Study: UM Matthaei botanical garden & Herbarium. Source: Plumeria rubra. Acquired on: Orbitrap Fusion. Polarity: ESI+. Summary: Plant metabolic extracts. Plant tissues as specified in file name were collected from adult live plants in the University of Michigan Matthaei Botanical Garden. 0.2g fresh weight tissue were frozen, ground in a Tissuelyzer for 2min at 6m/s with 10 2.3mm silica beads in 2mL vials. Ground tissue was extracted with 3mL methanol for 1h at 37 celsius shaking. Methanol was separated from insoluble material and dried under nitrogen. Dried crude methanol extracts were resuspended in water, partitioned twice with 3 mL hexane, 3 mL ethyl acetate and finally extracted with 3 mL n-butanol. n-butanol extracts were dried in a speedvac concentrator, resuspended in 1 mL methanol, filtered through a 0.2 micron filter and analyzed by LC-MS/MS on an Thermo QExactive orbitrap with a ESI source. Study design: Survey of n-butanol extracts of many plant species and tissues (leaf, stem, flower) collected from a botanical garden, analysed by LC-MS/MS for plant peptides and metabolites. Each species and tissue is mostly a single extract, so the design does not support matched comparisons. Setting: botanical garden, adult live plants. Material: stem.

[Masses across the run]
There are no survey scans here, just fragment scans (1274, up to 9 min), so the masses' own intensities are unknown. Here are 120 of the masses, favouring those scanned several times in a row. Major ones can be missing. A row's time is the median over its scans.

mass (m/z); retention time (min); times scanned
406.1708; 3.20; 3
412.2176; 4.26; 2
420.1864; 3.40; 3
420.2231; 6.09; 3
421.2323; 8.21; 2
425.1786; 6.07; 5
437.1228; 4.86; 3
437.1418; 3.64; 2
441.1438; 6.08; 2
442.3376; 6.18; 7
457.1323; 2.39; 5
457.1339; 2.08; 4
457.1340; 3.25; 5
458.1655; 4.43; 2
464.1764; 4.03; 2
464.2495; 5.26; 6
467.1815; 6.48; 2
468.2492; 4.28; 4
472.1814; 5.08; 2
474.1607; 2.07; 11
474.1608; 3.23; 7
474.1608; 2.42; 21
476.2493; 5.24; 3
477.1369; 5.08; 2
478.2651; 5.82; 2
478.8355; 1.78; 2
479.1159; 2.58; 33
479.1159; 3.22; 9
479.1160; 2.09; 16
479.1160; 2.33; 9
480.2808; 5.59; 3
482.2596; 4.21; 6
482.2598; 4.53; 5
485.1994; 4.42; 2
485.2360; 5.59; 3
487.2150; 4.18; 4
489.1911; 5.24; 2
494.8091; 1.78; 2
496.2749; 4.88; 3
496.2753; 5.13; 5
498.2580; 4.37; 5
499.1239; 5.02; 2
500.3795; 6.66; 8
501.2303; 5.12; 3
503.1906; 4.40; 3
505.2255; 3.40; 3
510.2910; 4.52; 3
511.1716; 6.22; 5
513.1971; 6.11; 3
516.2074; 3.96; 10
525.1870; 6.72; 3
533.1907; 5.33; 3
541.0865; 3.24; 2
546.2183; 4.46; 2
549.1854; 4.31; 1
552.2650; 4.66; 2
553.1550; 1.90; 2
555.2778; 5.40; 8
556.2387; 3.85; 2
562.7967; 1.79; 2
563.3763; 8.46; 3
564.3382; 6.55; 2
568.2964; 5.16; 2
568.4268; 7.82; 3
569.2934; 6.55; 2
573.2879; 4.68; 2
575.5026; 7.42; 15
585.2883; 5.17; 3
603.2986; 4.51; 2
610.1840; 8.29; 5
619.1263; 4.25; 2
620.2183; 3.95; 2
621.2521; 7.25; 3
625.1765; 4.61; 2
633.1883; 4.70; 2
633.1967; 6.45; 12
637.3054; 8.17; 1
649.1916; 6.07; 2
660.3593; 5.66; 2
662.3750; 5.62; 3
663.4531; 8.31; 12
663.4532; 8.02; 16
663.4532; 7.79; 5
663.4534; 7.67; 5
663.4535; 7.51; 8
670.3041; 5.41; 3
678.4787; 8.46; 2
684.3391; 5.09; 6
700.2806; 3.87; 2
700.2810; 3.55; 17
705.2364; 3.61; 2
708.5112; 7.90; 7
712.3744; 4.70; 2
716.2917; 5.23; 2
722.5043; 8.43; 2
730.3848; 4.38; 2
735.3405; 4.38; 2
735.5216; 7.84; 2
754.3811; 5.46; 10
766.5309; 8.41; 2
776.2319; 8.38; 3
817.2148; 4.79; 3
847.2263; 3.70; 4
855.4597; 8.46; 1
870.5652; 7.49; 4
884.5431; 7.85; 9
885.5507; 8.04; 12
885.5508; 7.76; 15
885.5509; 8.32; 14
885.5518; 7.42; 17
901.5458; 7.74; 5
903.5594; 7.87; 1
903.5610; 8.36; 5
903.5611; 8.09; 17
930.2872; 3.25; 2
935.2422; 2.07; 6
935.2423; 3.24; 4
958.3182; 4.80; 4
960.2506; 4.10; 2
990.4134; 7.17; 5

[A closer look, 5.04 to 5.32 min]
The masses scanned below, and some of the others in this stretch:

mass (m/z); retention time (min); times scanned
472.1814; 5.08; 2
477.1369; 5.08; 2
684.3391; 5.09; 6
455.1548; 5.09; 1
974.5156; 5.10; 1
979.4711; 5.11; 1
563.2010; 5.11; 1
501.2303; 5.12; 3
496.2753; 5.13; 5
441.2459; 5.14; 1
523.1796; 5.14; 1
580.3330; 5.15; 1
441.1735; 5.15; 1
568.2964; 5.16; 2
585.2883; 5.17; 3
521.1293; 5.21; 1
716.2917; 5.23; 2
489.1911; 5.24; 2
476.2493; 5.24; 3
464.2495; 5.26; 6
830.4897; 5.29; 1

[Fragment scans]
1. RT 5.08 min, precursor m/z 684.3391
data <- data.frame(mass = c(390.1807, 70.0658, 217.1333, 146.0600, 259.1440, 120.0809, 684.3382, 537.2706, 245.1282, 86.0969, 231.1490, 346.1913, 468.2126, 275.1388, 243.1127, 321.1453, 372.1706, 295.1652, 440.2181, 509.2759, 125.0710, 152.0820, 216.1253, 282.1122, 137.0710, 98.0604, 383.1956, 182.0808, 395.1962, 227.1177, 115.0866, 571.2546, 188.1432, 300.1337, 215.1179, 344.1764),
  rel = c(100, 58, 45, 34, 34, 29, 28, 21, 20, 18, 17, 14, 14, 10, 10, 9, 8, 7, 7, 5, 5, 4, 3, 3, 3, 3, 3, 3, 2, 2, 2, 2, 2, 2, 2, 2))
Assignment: Ion C38H46N5O7+, likely [M+H]+ of C38H45N5O7; structure open. (p = 0.86).
Peaks:
- 684.3382: C38H46N5O7+ (precursor)
- 537.2706: C29H37N4O6+
- 509.2759: C28H37N4O5+
- 468.2126: C25H30N3O6+
- 440.2181: C24H30N3O5+
- 390.1807: C23H24N3O3+
- 372.1706: C23H22N3O2+
- 346.1913: C22H24N3O+
- 321.1453: C16H21N2O5+
- 295.1652: C15H23N2O4+
- 275.1388: C15H19N2O3+
- 259.1440: C15H19N2O2+
- 245.1282: C14H17N2O2+
- 243.1127: C14H15N2O2+
- 231.1490: C14H19N2O+
- 217.1333: C13H17N2O+
- 146.0600: C9H8NO+
- 125.0710: C6H9N2O+
- 120.0809: C8H10N+
- 86.0969: C5H12N+
- 70.0658: C4H8N+

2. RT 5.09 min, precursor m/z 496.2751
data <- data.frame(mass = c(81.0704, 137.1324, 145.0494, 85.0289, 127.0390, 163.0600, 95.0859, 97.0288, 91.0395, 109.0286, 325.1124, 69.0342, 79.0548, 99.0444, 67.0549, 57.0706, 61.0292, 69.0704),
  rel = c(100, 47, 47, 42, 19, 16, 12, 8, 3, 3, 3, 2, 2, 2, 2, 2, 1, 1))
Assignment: Tentatively Jasminoside N, CC(C)=CCCC(C)=CCOC1OC(COC2OC(CO)C(O)C(O)C2O)C(O)C(O)C1O or a related isomer (C22H38O11, [M+NH4]+). (p = 0.51).
Peaks:
- 163.0600: C6H11O5+
- 145.0494: C6H9O4+
- 137.1324: C10H17+
- 127.0390: C6H7O3+
- 97.0288: C5H5O2+
- 95.0859: C7H11+
- 85.0289: C4H5O2+
- 81.0704: C6H9+
Possible structures for C22H38O11 [M+NH4]+ (probability):
- Jasminoside N, CC(C)=CCCC(C)=CCOC1OC(COC2OC(CO)C(O)C(O)C2O)C(O)C(O)C1O, p=0.12
- C=CC(C)(CCC=C(C)C)OC1OC(CO)C(OC2OC(CO)C(O)C(O)C2O)C(O)C1O, p=0.09
- CC(C)=CCCC(C)=CCOC1OC(CO)C(OC2OC(CO)C(O)C(O)C2O)C(O)C1O, p=0.06
- C=CC(C)(CCC=C(C)C)OC1OC(COC2OC(CO)C(O)C(O)C2O)C(O)C(O)C1O (in silico), p=0.03
- something else, p=0.70

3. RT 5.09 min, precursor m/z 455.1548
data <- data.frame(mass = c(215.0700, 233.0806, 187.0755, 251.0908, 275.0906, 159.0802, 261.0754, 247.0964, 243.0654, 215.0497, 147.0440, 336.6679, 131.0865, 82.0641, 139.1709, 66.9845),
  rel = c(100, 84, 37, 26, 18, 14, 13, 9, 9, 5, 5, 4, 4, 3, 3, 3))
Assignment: Ion formula probably C21H27O11+. (p = 0.59).
Peaks:
- 275.0906: C15H15O5+
- 261.0754: C14H13O5+
- 251.0908: C13H15O5+
- 247.0964: C14H15O4+
- 243.0654: C14H11O4+
- 233.0806: C13H13O4+
- 215.0700: C13H11O3+
- 187.0755: C12H11O2+
- 159.0802: C11H11O+
- 147.0440: C9H7O2+

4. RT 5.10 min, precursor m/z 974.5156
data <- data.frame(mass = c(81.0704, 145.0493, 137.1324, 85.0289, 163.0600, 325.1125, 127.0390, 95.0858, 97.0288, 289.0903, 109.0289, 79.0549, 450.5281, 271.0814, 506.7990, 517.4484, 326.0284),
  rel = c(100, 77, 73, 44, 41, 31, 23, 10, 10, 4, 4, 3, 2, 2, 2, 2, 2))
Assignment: Comes out with scan 2, and the two masses fit one molecule, C22H38O11, as [M+NH4]+ there and [2M+NH4]+ here. That would make the ion C44H80NO22+.
Peaks:
- 325.1125: C12H21O10+
- 163.0600: C6H11O5+
- 145.0493: C6H9O4+
- 137.1324: C10H17+
- 127.0390: C6H7O3+
- 97.0288: C5H5O2+
- 95.0858: C7H11+
- 85.0289: C4H5O2+
- 81.0704: C6H9+

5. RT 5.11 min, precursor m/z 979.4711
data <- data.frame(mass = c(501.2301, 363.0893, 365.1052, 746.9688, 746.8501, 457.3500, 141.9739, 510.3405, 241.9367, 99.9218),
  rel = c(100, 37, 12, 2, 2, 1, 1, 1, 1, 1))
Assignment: Elutes with scan 2, and together they fit one molecule, C22H38O11, as [M+NH4]+ there and [2M+Na]+ here. So this ion is probably C44H76NaO22+.
Peaks:
- 501.2301: C22H38NaO11+
- 365.1052: C12H22NaO11+
- 363.0893: C12H20NaO11+

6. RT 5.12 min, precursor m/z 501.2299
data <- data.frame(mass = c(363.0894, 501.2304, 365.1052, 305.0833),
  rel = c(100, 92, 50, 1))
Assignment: Comes out with scan 2, and the two masses fit one molecule, C22H38O11, as [M+NH4]+ there and [M+Na]+ here. That would make the ion C22H38NaO11+.
Peaks:
- 501.2304: C22H38NaO11+ (precursor)
- 365.1052: C12H22NaO11+
- 363.0894: C12H20NaO11+
Possible structures for C22H38O11 [M+Na]+ (probability):
- C=CC(C)(CCC=C(C)C)OC1OC(COC2OC(CO)C(O)C(O)C2O)C(O)C(O)C1O (in silico), p=0.15
- C=CC(C)(CCC=C(C)C)OC1OC(CO)C(OC2OC(CO)C(O)C(O)C2O)C(O)C1O, p=0.07
- Jasminoside N, CC(C)=CCCC(C)=CCOC1OC(COC2OC(CO)C(O)C(O)C2O)C(O)C(O)C1O, p=0.05
- something else, p=0.73

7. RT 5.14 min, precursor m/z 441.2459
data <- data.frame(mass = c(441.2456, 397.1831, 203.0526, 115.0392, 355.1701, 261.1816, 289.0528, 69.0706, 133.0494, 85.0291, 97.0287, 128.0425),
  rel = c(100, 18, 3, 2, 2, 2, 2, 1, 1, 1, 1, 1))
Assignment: Ion C21H38NaO8+, likely [M+Na]+ of C21H38O8; structure open. (p = 0.84).
Peaks:
- 441.2456: C21H38NaO8+ (precursor)
- 397.1831: C18H30NaO8+ loss of C3H8
- 261.1816: C15H26NaO2+
- 203.0526: C6H12NaO6+
- 133.0494: C5H9O4+
- 115.0392: C5H7O3+
- 97.0287: C5H5O2+
- 85.0291: C4H5O2+
- 69.0706: C5H9+

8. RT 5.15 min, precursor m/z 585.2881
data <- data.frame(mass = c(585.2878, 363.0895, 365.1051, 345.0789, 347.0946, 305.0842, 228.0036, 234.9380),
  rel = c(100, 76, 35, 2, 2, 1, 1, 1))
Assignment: Ion C27H46NaO12+, likely [M+Na]+ of C27H46O12; structure open. (p = 0.98).
Peaks:
- 585.2878: C27H46NaO12+ (precursor)
- 365.1051: C12H22NaO11+
- 363.0895: C12H20NaO11+

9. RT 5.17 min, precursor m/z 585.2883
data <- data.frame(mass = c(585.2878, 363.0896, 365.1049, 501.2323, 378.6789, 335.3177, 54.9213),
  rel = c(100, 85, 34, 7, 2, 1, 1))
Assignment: Ion C27H46NaO12+, likely [M+Na]+ of C27H46O12; structure open. (p = 0.99).
Peaks:
- 585.2878: C27H46NaO12+ (precursor)
- 365.1049: C12H22NaO11+
- 363.0896: C12H20NaO11+

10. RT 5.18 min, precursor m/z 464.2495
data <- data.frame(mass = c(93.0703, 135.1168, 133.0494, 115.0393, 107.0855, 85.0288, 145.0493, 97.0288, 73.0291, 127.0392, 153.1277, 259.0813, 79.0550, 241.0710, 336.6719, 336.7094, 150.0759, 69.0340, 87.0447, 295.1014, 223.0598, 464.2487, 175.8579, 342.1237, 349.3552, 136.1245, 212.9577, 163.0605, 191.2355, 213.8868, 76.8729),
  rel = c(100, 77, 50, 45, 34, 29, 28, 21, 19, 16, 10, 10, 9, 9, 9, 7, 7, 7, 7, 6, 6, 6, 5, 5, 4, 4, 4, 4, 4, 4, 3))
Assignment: Ion C21H38NO10+, likely [M+NH4]+ of C21H34O10; structure open. (p = 0.99).
Peaks:
- 464.2487: C21H38NO10+ (precursor)
- 295.1014: C11H19O9+
- 259.0813: C11H15O7+
- 241.0710: C11H13O6+
- 223.0598: C11H11O5+
- 163.0605: C6H11O5+
- 153.1277: C10H17O+
- 150.0759: C5H12NO4+
- 145.0493: C6H9O4+
- 135.1168: C10H15+
- 133.0494: C5H9O4+
- 127.0392: C6H7O3+
- 115.0393: C5H7O3+
- 107.0855: C8H11+
- 97.0288: C5H5O2+
- 93.0703: C7H9+
- 87.0447: C4H7O2+
- 85.0288: C4H5O2+
- 79.0550: C6H7+
- 73.0291: C3H5O2+
- 69.0340: C4H5O+
Possible structures for C21H34O10 [M+NH4]+ (probability):
- CC1(C)C2CC=C(COC3OC(COC4OCC(O)(CO)C4O)C(O)C(O)C3O)C1C2, p=0.07
- CC1(C)C2CC=C(COC3OC(COC4OC(CO)C(O)C4O)C(O)C(O)C3O)C1C2, p=0.06
- CC1(C)C2C=C(COC3OC(COC4OCC(O)(CO)C4O)C(O)C(O)C3O)CC1C2, p=0.06
- CC1(C)C2CC=C(COC3OC(COC4OCC(O)C(O)C4O)C(O)C(O)C3O)C1C2, p=0.05
- something else, p=0.76

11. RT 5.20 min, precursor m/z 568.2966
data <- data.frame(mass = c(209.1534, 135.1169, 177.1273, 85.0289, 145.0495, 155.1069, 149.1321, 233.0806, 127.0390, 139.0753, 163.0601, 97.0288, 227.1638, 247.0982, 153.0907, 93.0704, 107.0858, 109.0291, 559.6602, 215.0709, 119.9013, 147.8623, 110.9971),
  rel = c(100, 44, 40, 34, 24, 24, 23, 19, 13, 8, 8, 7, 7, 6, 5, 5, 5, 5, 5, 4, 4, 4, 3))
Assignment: Ion C25H46NO13+, likely [M+NH4]+ of C25H42O13; structure open. (p = 0.99).
Peaks:
- 233.0806: C13H13O4+
- 227.1638: C13H23O3+
- 215.0709: C13H11O3+
- 209.1534: C13H21O2+
- 177.1273: C12H17O+
- 163.0601: C6H11O5+
- 155.1069: C9H15O2+
- 153.0907: C9H13O2+
- 149.1321: C11H17+
- 145.0495: C6H9O4+
- 139.0753: C8H11O2+
- 135.1169: C10H15+
- 127.0390: C6H7O3+
- 109.0291: C6H5O2+
- 107.0858: C8H11+
- 97.0288: C5H5O2+
- 93.0704: C7H9+
- 85.0289: C4H5O2+

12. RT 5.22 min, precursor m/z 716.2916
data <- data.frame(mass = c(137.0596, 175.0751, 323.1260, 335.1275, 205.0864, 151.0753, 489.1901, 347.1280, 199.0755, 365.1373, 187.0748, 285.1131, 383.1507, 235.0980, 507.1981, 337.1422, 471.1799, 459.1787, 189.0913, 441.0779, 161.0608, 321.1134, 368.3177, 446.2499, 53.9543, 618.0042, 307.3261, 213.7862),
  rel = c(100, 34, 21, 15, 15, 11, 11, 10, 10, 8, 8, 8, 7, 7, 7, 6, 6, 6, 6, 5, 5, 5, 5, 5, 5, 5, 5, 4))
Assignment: Ion C36H46NO14+, likely [M+NH4]+ of C36H42O14; structure open. (p = 0.98).
Peaks:
- 489.1901: C29H29O7+
- 459.1787: C28H27O6+
- 365.1373: C22H21O5+
- 347.1280: C22H19O4+
- 335.1275: C21H19O4+
- 285.1131: C17H17O4+
- 205.0864: C12H13O3+
- 199.0755: C13H11O2+
- 189.0913: C12H13O2+
- 187.0748: C12H11O2+
- 175.0751: C11H11O2+
- 151.0753: C9H11O2+
- 137.0596: C8H9O2+

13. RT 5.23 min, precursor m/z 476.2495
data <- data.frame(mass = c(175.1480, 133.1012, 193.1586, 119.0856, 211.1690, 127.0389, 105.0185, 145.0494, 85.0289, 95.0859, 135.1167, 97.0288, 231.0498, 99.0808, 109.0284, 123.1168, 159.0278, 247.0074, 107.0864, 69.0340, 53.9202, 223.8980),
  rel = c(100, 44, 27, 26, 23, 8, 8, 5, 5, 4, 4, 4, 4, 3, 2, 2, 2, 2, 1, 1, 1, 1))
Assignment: Ion C22H38NO10+, likely [M+NH4]+ of C22H34O10; structure open. (p = 0.94).
Peaks:
- 211.1690: C13H23O2+
- 193.1586: C13H21O+
- 175.1480: C13H19+
- 145.0494: C6H9O4+
- 135.1167: C10H15+
- 133.1012: C10H13+
- 127.0389: C6H7O3+
- 119.0856: C9H11+
- 105.0185: C3H5O4+
- 95.0859: C7H11+
- 85.0289: C4H5O2+
Possible structures for C22H34O10 [M+NH4]+ (probability):
- CC1=CC(=O)CC(C)(C)C1CCC(C)OC1OC(COC(=O)CC(=O)O)C(O)C(O)C1O, p=0.38
- CC(=O)CCC1=C(C)CC(OC2OC(COC(=O)CC(=O)O)C(O)C(O)C2O)CC1(C)C (in silico), p=0.04
- something else, p=0.58

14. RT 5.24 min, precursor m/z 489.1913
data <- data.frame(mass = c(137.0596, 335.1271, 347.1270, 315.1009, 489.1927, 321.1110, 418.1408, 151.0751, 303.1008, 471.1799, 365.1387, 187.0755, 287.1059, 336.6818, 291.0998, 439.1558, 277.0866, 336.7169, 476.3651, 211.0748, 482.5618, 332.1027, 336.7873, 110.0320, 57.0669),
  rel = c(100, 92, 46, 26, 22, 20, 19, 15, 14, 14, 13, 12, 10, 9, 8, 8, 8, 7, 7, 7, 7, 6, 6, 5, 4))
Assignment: Ion formula probably C29H29O7+. (p = 0.77).
Peaks:
- 489.1927: C29H29O7+ (precursor)
- 471.1799: C29H27O6+ loss of H2O
- 418.1408: C25H22O6+•
- 365.1387: C22H21O5+
- 347.1270: C22H19O4+
- 335.1271: C21H19O4+
- 315.1009: C21H15O3+
- 303.1008: C20H15O3+
- 287.1059: C20H15O2+
- 277.0866: C18H13O3+
- 211.0748: C14H11O2+
- 187.0755: C12H11O2+
- 151.0751: C9H11O2+
- 137.0596: C8H9O2+

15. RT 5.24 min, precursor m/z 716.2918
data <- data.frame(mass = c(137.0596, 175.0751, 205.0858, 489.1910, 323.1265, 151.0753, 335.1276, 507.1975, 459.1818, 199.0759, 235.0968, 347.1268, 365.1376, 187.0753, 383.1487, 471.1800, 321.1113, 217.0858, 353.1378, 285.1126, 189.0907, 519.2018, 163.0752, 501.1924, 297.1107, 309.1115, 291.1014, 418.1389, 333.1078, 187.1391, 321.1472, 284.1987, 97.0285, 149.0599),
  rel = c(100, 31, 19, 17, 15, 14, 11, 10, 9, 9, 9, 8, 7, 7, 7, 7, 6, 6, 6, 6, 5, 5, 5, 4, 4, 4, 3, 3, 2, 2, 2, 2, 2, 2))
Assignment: Ion C36H46NO14+, likely [M+NH4]+ of C36H42O14; structure open. (p = 0.99).
Peaks:
- 519.2018: C30H31O8+
- 489.1910: C29H29O7+
- 459.1818: C28H27O6+
- 383.1487: C22H23O6+
- 365.1376: C22H21O5+
- 353.1378: C21H21O5+
- 347.1268: C22H19O4+
- 335.1276: C21H19O4+
- 321.1113: C20H17O4+
- 285.1126: C17H17O4+
- 235.0968: C13H15O4+
- 217.0858: C13H13O3+
- 205.0858: C12H13O3+
- 199.0759: C13H11O2+
- 189.0907: C12H13O2+
- 187.0753: C12H11O2+
- 175.0751: C11H11O2+
- 163.0752: C10H11O2+
- 151.0753: C9H11O2+
- 137.0596: C8H9O2+

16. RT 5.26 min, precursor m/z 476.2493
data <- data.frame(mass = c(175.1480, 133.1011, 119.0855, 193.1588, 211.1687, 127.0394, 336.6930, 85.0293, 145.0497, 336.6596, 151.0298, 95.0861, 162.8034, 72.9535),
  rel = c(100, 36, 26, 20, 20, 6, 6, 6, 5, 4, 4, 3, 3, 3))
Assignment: Ion C22H38NO10+, likely [M+NH4]+ of C22H34O10; structure open. (p = 0.93).
Peaks:
- 211.1687: C13H23O2+
- 193.1588: C13H21O+
- 175.1480: C13H19+
- 145.0497: C6H9O4+
- 133.1011: C10H13+
- 127.0394: C6H7O3+
- 119.0855: C9H11+
- 85.0293: C4H5O2+
Possible structures for C22H34O10 [M+NH4]+ (probability):
- CC1=CC(=O)CC(C)(C)C1CCC(C)OC1OC(COC(=O)CC(=O)O)C(O)C(O)C1O, p=0.38
- CC(=O)CCC1=C(C)CC(OC2OC(COC(=O)CC(=O)O)C(O)C(O)C2O)CC1(C)C (in silico), p=0.04
- something else, p=0.58

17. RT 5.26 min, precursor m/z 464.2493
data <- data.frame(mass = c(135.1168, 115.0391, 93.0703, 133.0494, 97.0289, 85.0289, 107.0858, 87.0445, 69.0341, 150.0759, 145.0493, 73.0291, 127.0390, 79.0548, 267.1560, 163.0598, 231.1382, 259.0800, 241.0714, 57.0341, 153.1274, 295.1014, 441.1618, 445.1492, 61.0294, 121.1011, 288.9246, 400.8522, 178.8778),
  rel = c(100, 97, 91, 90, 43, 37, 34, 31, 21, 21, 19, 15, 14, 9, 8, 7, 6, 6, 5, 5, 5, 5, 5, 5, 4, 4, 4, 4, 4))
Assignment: The ion is C21H38NO10+. (p = 1.00).
Peaks:
- 295.1014: C11H19O9+
- 241.0714: C11H13O6+
- 231.1382: C15H19O2+
- 163.0598: C6H11O5+
- 153.1274: C10H17O+
- 150.0759: C5H12NO4+
- 145.0493: C6H9O4+
- 135.1168: C10H15+
- 133.0494: C5H9O4+
- 127.0390: C6H7O3+
- 121.1011: C9H13+
- 115.0391: C5H7O3+
- 107.0858: C8H11+
- 97.0289: C5H5O2+
- 93.0703: C7H9+
- 87.0445: C4H7O2+
- 85.0289: C4H5O2+
- 79.0548: C6H7+
- 73.0291: C3H5O2+
- 69.0341: C4H5O+
- 61.0294: C2H5O2+
- 57.0341: C3H5O+

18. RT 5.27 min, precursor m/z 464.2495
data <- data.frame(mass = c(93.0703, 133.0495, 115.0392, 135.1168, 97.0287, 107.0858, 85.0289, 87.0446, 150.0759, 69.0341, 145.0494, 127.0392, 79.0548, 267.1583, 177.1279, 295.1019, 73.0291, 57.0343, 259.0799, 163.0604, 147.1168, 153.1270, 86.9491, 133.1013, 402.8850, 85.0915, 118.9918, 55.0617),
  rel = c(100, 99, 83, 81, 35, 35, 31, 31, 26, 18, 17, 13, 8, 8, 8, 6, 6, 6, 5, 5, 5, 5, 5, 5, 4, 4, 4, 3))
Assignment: The ion is C21H38NO10+. (p = 1.00).
Peaks:
- 295.1019: C11H19O9+
- 267.1583: C15H23O4+
- 177.1279: C12H17O+
- 163.0604: C6H11O5+
- 153.1270: C10H17O+
- 150.0759: C5H12NO4+
- 147.1168: C11H15+
- 145.0494: C6H9O4+
- 135.1168: C10H15+
- 133.1013: C10H13+
- 133.0495: C5H9O4+
- 127.0392: C6H7O3+
- 115.0392: C5H7O3+
- 107.0858: C8H11+
- 97.0287: C5H5O2+
- 93.0703: C7H9+
- 87.0446: C4H7O2+
- 85.0289: C4H5O2+
- 79.0548: C6H7+
- 73.0291: C3H5O2+
- 69.0341: C4H5O+
- 57.0343: C3H5O+

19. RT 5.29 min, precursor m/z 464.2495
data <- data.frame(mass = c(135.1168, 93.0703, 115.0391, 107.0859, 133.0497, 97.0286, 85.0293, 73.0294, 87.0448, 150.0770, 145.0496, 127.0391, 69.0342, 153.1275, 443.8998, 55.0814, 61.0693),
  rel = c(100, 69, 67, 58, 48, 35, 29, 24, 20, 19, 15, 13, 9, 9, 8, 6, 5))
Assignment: [M+NH4]+ of C21H34O10; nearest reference CC1(C)C2CC=C(COC3OC(COC4OCC(O)(CO)C4O)C(O)C(O)C3O)C1C2, or a close isomer.
Peaks:
- 153.1275: C10H17O+
- 150.0770: C5H12NO4+
- 145.0496: C6H9O4+
- 135.1168: C10H15+
- 133.0497: C5H9O4+
- 127.0391: C6H7O3+
- 115.0391: C5H7O3+
- 107.0859: C8H11+
- 97.0286: C5H5O2+
- 93.0703: C7H9+
- 87.0448: C4H7O2+
- 85.0293: C4H5O2+
- 69.0342: C4H5O+

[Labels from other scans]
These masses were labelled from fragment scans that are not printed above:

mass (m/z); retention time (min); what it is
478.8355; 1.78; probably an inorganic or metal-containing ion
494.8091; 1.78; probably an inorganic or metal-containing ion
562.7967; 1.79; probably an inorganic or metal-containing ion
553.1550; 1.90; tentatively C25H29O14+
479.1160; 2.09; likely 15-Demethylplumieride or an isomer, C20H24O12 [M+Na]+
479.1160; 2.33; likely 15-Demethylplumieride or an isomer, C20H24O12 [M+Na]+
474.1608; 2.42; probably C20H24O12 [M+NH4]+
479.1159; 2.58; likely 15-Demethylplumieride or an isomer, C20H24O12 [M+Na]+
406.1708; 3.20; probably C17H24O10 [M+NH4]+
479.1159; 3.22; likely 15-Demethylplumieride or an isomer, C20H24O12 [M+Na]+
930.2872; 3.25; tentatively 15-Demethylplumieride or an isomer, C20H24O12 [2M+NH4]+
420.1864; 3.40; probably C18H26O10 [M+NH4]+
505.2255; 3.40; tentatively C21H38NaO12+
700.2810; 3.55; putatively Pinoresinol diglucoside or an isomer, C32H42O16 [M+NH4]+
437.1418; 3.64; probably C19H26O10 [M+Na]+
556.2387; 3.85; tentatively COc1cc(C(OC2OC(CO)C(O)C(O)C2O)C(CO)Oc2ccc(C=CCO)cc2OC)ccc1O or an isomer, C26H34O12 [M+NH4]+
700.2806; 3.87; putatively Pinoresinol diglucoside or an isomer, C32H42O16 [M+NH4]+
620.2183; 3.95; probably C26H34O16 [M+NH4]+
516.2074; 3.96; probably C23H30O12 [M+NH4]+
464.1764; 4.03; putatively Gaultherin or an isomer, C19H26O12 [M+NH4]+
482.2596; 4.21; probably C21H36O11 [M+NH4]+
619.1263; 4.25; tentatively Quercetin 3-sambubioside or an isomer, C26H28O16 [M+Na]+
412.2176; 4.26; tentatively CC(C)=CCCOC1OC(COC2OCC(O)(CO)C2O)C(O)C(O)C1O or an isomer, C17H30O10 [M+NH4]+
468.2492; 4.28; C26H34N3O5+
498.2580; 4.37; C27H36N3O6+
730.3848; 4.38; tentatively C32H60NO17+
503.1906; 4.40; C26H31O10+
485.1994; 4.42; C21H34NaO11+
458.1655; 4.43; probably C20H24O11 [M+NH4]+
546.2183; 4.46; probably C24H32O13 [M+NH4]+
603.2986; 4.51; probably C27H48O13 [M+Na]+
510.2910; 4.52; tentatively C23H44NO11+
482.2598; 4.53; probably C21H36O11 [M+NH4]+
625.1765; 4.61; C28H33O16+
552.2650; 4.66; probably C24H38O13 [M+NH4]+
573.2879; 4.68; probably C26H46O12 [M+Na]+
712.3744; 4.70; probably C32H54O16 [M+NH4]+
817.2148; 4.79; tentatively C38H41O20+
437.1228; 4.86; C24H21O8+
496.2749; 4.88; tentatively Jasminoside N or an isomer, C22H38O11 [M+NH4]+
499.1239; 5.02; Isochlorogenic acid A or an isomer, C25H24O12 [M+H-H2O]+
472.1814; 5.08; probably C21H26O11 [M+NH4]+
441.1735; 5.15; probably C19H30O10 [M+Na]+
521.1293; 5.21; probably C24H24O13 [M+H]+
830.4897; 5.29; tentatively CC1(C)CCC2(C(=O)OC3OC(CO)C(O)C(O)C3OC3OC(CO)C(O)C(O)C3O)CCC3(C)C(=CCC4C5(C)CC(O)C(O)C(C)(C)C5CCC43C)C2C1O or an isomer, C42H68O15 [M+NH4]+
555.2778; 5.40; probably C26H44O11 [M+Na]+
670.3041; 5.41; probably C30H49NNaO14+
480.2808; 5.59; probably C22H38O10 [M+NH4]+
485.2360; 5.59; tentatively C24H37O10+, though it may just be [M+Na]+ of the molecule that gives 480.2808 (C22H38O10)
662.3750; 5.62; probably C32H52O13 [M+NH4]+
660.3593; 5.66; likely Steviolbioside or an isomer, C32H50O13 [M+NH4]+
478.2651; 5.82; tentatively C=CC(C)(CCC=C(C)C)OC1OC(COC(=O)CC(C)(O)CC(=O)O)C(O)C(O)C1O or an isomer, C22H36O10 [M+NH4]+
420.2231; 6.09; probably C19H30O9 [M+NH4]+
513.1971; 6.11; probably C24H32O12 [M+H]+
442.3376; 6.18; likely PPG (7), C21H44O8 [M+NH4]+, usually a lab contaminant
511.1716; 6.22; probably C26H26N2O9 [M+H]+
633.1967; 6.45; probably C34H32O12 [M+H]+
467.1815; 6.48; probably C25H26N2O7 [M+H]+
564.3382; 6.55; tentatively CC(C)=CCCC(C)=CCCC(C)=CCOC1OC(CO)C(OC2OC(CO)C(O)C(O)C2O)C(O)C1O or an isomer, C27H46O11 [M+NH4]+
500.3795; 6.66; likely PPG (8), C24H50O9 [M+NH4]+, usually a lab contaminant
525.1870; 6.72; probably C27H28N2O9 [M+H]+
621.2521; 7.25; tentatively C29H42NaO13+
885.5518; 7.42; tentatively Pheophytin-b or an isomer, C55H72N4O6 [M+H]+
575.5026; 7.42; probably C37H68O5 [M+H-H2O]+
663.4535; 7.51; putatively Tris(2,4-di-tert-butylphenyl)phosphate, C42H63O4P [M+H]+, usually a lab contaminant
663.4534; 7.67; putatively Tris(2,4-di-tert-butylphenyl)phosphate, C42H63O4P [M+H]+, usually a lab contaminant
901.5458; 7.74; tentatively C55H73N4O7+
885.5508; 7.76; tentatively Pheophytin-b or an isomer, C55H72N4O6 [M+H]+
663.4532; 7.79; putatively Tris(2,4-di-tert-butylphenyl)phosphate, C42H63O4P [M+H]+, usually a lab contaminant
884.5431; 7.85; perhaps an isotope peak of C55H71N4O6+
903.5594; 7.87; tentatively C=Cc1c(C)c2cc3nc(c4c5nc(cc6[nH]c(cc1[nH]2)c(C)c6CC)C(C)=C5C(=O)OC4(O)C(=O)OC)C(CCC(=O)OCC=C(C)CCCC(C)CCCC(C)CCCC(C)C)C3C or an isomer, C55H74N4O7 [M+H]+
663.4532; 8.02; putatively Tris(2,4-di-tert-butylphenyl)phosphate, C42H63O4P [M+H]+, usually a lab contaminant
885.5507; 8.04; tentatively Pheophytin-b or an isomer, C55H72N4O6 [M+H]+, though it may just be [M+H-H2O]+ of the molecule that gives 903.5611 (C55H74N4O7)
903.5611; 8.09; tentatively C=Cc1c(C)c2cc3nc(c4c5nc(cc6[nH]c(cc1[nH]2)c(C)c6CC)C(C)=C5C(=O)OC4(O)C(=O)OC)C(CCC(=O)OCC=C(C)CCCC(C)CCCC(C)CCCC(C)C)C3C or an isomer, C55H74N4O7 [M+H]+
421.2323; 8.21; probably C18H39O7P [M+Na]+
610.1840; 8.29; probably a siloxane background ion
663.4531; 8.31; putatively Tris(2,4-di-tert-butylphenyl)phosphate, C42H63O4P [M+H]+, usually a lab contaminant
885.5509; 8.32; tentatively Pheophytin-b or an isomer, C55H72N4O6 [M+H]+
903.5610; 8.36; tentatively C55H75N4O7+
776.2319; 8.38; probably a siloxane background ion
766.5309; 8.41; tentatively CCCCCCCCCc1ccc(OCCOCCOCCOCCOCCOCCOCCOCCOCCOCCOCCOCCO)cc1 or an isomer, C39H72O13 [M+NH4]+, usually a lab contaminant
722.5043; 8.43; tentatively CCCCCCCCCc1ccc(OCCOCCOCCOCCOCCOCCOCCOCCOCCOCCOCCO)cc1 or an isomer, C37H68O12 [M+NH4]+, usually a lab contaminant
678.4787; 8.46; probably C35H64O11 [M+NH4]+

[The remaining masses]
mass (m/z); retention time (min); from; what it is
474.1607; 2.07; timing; probably [M+NH4]+ of the molecule that gives 479.1160 (likely 15-Demethylplumieride or an isomer)
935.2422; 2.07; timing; probably [2M+Na]+ of the molecule that gives 479.1160 (likely 15-Demethylplumieride or an isomer)
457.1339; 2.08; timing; probably [M+H]+ of the molecule that gives 479.1160 (likely 15-Demethylplumieride or an isomer)
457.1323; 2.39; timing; probably [M+H]+ of the molecule that gives 479.1160 (likely 15-Demethylplumieride or an isomer)
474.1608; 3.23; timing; probably [M+NH4]+ of the molecule that gives 479.1159 (likely 15-Demethylplumieride or an isomer)
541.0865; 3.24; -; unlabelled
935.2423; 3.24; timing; probably [2M+Na]+ of the molecule that gives 479.1159 (likely 15-Demethylplumieride or an isomer)
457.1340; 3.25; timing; probably [M+H]+ of the molecule that gives 479.1159 (likely 15-Demethylplumieride or an isomer)
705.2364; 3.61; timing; probably [M+Na]+ of the molecule that gives 700.2810 (putatively Pinoresinol diglucoside or an isomer)
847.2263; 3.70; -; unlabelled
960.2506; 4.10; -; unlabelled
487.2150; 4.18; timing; probably [M+Na]+ of the molecule that gives 482.2596 (C21H36O11)
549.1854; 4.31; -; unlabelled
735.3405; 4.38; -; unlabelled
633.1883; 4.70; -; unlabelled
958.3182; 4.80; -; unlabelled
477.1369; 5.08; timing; probably [M+Na]+ of the molecule that gives 472.1814 (C21H26O11)
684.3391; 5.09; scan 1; probably C38H45N5O7 [M+H]+
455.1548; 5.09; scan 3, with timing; probably [M+H]+ of the molecule that gives 472.1814 (C21H26O11)
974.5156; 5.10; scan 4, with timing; probably [2M+NH4]+ of the molecule that gives 496.2753 (tentatively Jasminoside N or an isomer)
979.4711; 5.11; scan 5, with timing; probably [2M+Na]+ of the molecule that gives 496.2753 (tentatively Jasminoside N or an isomer)
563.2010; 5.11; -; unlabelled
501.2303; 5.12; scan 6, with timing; probably [M+Na]+ of the molecule that gives 496.2753 (tentatively Jasminoside N or an isomer)
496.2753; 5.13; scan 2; tentatively Jasminoside N or an isomer, C22H38O11 [M+NH4]+
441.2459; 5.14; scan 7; probably C21H38O8 [M+Na]+
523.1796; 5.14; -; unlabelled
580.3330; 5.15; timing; probably [M+NH4]+ of the molecule that gives 585.2883 (C27H46O12)
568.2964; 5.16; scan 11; probably C25H42O13 [M+NH4]+
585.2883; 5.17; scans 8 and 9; probably C27H46O12 [M+Na]+
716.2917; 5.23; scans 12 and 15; probably C36H42O14 [M+NH4]+
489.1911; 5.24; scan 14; tentatively C29H29O7+
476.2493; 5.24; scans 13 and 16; probably C22H34O10 [M+NH4]+
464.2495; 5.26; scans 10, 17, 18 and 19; tentatively CC1(C)C2CC=C(COC3OC(COC4OCC(O)(CO)C4O)C(O)C(O)C3O)C1C2 or an isomer, C21H34O10 [M+NH4]+
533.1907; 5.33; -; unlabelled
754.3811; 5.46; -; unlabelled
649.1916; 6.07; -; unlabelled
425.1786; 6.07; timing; probably [M+Na]+ of the molecule that gives 420.2231 (C19H30O9)
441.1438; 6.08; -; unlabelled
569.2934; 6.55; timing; probably [M+Na]+ of the molecule that gives 564.3382 (C27H46O11)
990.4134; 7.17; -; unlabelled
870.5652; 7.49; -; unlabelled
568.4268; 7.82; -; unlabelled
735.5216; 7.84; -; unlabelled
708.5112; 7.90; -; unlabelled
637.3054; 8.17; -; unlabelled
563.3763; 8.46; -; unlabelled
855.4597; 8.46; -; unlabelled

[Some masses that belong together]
- At 2.09 min, 4 masses probably come from one molecule, likely 15-Demethylplumieride or an isomer (C20H24O12): 479.1160 [M+Na]+, 457.1339 [M+H]+, 474.1607 [M+NH4]+ and 935.2422 [2M+Na]+.
- At 2.33 min, 2 masses probably come from one molecule, likely 15-Demethylplumieride or an isomer (C20H24O12): 479.1160 [M+Na]+ and 457.1323 [M+H]+.
- At 3.22 min, 4 masses probably come from one molecule, likely 15-Demethylplumieride or an isomer (C20H24O12): 479.1159 [M+Na]+, 457.1340 [M+H]+, 474.1608 [M+NH4]+ and 935.2423 [2M+Na]+.
- At 3.55 min, 2 masses probably come from one molecule, putatively Pinoresinol diglucoside or an isomer (C32H42O16): 700.2810 [M+NH4]+ and 705.2364 [M+Na]+.
- At 4.21 min, 2 masses probably come from one molecule, C21H36O11: 482.2596 [M+NH4]+ and 487.2150 [M+Na]+.
- At 5.08 min, 3 masses probably come from one molecule, C21H26O11: 472.1814 [M+NH4]+, 455.1548 [M+H]+ and 477.1369 [M+Na]+.
- At 5.13 min, 4 masses probably come from one molecule, tentatively Jasminoside N or an isomer (C22H38O11): 496.2753 [M+NH4]+, 501.2303 [M+Na]+, 979.4711 [2M+Na]+ and 974.5156 [2M+NH4]+.
- At 5.17 min, 2 masses probably come from one molecule, C27H46O12: 585.2883 [M+Na]+ and 580.3330 [M+NH4]+.
- At 6.09 min, 2 masses probably come from one molecule, C19H30O9: 420.2231 [M+NH4]+ and 425.1786 [M+Na]+.
- At 6.55 min, 2 masses probably come from one molecule, tentatively CC(C)=CCCC(C)=CCCC(C)=CCOC1OC(CO)C(OC2OC(CO)C(O)C(O)C2O)C(O)C1O or an isomer (C27H46O11): 564.3382 [M+NH4]+ and 569.2934 [M+Na]+.